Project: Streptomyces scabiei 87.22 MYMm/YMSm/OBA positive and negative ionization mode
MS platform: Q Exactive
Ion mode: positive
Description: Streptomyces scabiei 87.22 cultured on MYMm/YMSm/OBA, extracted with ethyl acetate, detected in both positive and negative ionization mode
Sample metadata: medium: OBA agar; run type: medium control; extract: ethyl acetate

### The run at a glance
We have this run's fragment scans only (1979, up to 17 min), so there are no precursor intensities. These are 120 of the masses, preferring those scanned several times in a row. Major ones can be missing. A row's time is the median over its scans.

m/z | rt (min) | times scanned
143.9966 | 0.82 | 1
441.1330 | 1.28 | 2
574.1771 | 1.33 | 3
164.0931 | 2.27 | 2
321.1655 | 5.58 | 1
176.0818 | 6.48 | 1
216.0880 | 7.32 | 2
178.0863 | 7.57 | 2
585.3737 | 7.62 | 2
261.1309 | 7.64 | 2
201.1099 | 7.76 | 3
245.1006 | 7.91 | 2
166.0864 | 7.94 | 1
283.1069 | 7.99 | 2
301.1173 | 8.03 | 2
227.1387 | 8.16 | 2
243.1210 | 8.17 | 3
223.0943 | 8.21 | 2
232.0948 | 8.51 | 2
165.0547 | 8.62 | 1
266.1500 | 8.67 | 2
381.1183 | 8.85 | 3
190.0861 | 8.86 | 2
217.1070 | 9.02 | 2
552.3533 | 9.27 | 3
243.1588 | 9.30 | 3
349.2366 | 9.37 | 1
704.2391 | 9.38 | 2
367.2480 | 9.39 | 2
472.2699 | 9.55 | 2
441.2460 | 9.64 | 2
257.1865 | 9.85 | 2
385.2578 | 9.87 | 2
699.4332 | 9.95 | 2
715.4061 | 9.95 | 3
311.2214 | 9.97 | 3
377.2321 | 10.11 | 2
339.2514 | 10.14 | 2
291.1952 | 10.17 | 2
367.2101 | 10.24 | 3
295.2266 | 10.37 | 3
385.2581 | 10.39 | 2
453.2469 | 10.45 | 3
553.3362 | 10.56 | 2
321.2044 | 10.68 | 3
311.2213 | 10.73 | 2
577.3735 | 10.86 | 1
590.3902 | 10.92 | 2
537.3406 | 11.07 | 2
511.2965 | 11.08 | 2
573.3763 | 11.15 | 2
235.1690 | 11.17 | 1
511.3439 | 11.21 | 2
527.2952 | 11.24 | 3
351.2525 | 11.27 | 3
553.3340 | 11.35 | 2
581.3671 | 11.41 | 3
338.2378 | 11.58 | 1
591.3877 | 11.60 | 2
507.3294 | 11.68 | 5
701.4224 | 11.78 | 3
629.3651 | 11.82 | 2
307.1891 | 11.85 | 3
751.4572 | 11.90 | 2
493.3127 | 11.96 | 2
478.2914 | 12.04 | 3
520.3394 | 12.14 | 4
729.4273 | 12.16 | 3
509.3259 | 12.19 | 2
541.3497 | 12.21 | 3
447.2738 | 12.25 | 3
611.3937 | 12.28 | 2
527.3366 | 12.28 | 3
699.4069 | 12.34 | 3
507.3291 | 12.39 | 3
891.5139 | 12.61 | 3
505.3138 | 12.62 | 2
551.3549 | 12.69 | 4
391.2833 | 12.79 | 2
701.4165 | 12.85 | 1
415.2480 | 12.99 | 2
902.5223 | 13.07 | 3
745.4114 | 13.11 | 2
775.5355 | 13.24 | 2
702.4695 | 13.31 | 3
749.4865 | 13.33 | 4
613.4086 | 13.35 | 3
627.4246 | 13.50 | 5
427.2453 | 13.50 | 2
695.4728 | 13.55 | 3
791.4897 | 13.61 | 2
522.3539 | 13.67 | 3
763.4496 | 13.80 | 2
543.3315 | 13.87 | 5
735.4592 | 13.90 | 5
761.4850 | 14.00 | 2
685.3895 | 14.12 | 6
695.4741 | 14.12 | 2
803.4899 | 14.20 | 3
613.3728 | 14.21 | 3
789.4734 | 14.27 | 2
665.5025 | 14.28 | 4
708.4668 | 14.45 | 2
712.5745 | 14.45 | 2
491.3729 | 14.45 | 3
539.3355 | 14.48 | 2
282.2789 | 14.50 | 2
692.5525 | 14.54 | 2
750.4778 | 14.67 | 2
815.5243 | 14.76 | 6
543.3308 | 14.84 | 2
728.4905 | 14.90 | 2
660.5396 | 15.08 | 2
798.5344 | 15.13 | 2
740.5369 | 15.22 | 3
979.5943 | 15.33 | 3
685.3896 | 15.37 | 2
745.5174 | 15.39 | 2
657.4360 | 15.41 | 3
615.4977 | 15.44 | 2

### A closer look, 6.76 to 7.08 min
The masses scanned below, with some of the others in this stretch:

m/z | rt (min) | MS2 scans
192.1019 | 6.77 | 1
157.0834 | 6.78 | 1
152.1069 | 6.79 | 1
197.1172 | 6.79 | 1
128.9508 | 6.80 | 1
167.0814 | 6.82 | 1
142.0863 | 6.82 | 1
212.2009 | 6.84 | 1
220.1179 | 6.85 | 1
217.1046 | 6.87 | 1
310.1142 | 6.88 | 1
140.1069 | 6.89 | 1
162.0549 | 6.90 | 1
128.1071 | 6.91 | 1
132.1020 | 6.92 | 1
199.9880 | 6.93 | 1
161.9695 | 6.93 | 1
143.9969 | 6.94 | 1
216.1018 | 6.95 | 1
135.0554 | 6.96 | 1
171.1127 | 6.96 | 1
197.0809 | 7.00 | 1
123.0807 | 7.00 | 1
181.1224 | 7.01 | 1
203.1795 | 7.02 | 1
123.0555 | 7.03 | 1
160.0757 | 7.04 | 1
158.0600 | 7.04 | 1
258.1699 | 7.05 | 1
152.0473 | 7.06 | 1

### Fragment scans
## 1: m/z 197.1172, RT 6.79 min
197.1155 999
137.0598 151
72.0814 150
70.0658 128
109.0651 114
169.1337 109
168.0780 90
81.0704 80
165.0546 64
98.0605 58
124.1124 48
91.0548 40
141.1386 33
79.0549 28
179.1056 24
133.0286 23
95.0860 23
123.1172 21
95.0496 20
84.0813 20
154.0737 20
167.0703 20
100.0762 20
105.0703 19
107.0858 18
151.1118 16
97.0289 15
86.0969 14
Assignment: Mass differences fit CH2O2 to 151.1118, C2H2O3 to 123.1172. Low-mass fragments fit 124.1124 C8H14N+, 109.0651 C7H9O+, 95.0860 C7H11+, 91.0548 C7H7+, 81.0704 C6H9+.

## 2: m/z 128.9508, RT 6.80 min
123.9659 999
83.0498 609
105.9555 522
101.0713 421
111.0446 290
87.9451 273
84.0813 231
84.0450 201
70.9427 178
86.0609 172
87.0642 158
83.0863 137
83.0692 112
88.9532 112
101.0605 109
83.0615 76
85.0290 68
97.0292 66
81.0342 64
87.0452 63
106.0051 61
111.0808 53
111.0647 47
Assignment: No confident match or formula.

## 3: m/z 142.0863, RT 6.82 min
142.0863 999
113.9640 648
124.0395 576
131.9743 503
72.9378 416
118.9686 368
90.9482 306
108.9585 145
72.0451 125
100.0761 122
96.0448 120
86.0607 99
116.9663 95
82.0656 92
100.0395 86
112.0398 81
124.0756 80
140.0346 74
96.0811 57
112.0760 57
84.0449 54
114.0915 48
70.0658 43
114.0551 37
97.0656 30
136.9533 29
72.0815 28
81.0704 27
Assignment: Fragment formulas: 100.0761 C5H10NO+, 96.0448 C5H6NO+, 72.0451 C3H6NO+. Tentative composition C7H12NO2+. Some main peaks are unassigned, so the spectrum may be mixed.

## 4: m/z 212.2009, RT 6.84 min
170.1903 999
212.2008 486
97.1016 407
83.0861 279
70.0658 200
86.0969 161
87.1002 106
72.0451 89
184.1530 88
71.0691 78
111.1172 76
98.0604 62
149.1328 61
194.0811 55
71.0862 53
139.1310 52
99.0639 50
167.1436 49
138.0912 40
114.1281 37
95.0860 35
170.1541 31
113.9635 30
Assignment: Assigned ions: 170.1903 C11H24N+, 97.1016 C7H13+, 83.0861 C6H11+. Likely formula C13H25NO ([M+H]+, ion C13H26NO+).

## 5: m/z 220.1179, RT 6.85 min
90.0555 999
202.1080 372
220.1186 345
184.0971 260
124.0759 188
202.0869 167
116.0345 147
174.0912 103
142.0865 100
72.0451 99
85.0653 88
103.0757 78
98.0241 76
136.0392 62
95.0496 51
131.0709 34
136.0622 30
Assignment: Losses: H2O (water) to 202.1080. Level 2: pantothenic acid | C9H17NO5 | [M+H]+ | CC(C)(CO)C(O)C(=O)NCCC(=O)O Stereochemistry is not determined. Belongs to Organooxygen compounds.

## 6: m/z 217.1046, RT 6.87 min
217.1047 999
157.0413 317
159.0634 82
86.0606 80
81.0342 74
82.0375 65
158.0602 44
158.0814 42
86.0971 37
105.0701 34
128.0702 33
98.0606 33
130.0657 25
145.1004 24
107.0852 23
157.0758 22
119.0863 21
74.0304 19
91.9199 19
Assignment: Tentative composition C13H14NO2+. What was isolated is the M+1 isotope of that ion.

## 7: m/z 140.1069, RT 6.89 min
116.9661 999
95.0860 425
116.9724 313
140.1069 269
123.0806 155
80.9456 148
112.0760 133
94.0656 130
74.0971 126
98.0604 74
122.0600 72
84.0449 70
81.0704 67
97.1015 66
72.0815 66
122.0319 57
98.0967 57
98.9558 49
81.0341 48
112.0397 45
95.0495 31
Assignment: Assigned ions: 123.0806 C8H11O+, 95.0860 C7H11+. The ion is C8H14NO+.

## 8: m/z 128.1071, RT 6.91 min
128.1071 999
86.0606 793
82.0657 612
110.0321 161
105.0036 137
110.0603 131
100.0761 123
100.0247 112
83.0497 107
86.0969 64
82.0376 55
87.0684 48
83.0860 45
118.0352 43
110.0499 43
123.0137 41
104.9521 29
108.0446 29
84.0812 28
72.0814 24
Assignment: The ion is C7H14NO+.

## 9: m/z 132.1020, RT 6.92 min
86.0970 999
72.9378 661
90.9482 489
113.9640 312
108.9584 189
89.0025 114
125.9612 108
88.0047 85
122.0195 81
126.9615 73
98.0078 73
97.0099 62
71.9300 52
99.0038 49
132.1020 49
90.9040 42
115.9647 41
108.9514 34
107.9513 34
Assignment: Likely formula C6H13NO2 ([M+H]+, ion C6H14NO2+). Some main peaks are unassigned, so the spectrum may be mixed.

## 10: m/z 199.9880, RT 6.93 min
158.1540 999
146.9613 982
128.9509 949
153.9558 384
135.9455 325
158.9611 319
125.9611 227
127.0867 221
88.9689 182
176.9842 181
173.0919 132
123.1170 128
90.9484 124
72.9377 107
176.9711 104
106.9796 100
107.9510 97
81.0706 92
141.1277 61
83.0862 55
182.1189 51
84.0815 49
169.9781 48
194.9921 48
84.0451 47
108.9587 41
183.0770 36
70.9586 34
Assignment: Reads as inorganic or metal-containing ion.

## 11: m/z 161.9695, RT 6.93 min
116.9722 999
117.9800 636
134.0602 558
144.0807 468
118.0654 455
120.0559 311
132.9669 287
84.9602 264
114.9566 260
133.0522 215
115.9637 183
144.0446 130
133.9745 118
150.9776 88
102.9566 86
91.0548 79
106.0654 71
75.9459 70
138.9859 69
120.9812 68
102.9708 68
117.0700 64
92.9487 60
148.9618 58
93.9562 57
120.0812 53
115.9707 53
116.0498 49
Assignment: Reads as inorganic or metal-containing ion. A better scan would help confirm this.

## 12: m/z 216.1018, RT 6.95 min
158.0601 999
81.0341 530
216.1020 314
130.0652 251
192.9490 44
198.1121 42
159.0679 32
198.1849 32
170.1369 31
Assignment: Fragment formulas: 158.0601 C10H8NO+, 81.0341 C5H5O+. The ion is C13H14NO2+.

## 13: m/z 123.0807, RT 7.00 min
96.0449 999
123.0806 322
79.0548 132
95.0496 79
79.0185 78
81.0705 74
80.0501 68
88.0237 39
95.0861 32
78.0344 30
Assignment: Fragment formulas: 95.0496 C6H7O+, 81.0705 C6H9+, 79.0548 C6H7+, 79.0185 C5H3O+. Likely formula C8H10O ([M+H]+, ion C8H11O+).

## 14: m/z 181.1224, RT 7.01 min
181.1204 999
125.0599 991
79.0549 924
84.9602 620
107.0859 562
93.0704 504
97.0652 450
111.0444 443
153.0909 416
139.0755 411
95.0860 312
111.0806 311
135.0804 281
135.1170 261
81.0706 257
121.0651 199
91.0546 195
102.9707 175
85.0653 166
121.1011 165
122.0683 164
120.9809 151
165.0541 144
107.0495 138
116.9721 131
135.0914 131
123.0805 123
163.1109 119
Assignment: Mass differences fit C2H4 to 153.0909, C3H6 to 139.0755, C2H6O to 135.0804, C4H8 to 125.0599. Low-mass fragments fit 125.0599 C7H9O2+, 111.0444 C6H7O2+, 107.0859 C8H11+, 97.0652 C6H9O+, 93.0704 C7H9+.

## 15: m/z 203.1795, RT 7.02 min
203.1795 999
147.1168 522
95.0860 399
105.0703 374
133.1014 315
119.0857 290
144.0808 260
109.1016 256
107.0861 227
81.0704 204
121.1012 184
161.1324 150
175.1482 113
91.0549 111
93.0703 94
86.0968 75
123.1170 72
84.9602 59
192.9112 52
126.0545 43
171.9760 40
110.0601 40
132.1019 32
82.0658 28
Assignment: Fragment formulas: 147.1168 C11H15+, 133.1014 C10H13+, 105.0703 C8H9+, 95.0860 C7H11+. Formula only (level 4): ion C15H23+; adduct uncertain.

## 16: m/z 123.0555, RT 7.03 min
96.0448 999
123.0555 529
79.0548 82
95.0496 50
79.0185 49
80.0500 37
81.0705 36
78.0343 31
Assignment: Assigned ions: 96.0448 C5H6NO+, 79.0185 C5H3O+. The ion is C6H7N2O+. Class: Pyridines and derivatives.

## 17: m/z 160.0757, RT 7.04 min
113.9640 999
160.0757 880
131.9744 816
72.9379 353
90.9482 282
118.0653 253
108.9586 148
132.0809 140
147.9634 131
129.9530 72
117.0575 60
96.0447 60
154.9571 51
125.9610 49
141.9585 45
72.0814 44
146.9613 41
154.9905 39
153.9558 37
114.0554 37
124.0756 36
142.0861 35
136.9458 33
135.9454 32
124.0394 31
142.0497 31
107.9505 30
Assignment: The ion is C10H10NO+. A better scan would help confirm this. Some main peaks are unassigned, so the spectrum may be mixed.

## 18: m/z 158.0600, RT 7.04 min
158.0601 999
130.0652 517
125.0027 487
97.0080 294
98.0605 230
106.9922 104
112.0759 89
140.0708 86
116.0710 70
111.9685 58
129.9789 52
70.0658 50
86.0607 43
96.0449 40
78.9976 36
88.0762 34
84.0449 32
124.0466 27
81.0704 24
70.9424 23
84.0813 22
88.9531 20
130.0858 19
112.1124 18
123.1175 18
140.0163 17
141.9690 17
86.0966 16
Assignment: [M+H-H2O]+ of C10H9NO2, probably Indole-3-acetic acid, O=C(O)Cc1c[nH]c2ccccc12.

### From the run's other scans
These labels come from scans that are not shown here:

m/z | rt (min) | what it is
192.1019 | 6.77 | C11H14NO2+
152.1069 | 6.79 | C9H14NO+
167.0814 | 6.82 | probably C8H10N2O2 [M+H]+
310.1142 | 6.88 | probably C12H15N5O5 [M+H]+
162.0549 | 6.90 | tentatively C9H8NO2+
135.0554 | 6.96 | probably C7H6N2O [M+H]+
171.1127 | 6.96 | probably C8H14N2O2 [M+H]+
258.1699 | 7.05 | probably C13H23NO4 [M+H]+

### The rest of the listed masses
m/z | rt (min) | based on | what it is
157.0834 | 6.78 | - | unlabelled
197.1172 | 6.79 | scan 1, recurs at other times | unlabelled (perhaps background, or a peak's tail)
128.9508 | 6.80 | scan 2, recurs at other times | unlabelled (perhaps background, or a peak's tail)
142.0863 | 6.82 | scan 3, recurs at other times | tentatively C7H12NO2+ (the spectrum may be mixed) (perhaps background, or a peak's tail)
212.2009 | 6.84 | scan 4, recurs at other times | probably C13H25NO [M+H]+ (perhaps background, or a peak's tail)
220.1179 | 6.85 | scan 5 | putatively pantothenic acid, C9H17NO5 [M+H]+
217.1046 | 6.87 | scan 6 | perhaps an isotope peak of C13H14NO2+
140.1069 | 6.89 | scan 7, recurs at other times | probably C8H14NO+ (perhaps background, or a peak's tail)
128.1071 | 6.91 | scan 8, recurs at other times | C7H14NO+ (perhaps background, or a peak's tail)
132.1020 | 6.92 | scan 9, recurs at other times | probably C6H13NO2 [M+H]+ (the spectrum may be mixed) (perhaps background, or a peak's tail)
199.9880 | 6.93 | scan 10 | probably an inorganic or metal-containing ion
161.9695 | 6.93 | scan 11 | probably an inorganic or metal-containing ion
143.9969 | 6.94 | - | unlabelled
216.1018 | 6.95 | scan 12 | C13H14NO2+
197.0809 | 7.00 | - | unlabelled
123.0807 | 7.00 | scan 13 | probably C8H10O [M+H]+
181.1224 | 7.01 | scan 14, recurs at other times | unlabelled (perhaps background, or a peak's tail)
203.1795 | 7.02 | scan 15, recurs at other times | C15H23+ (perhaps background, or a peak's tail)
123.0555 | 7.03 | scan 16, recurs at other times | C6H7N2O+ (perhaps background, or a peak's tail)
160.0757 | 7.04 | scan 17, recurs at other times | probably C10H10NO+ (the spectrum may be mixed) (perhaps background, or a peak's tail)
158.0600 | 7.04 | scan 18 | likely Indole-3-acetic acid, C10H9NO2 [M+H-H2O]+
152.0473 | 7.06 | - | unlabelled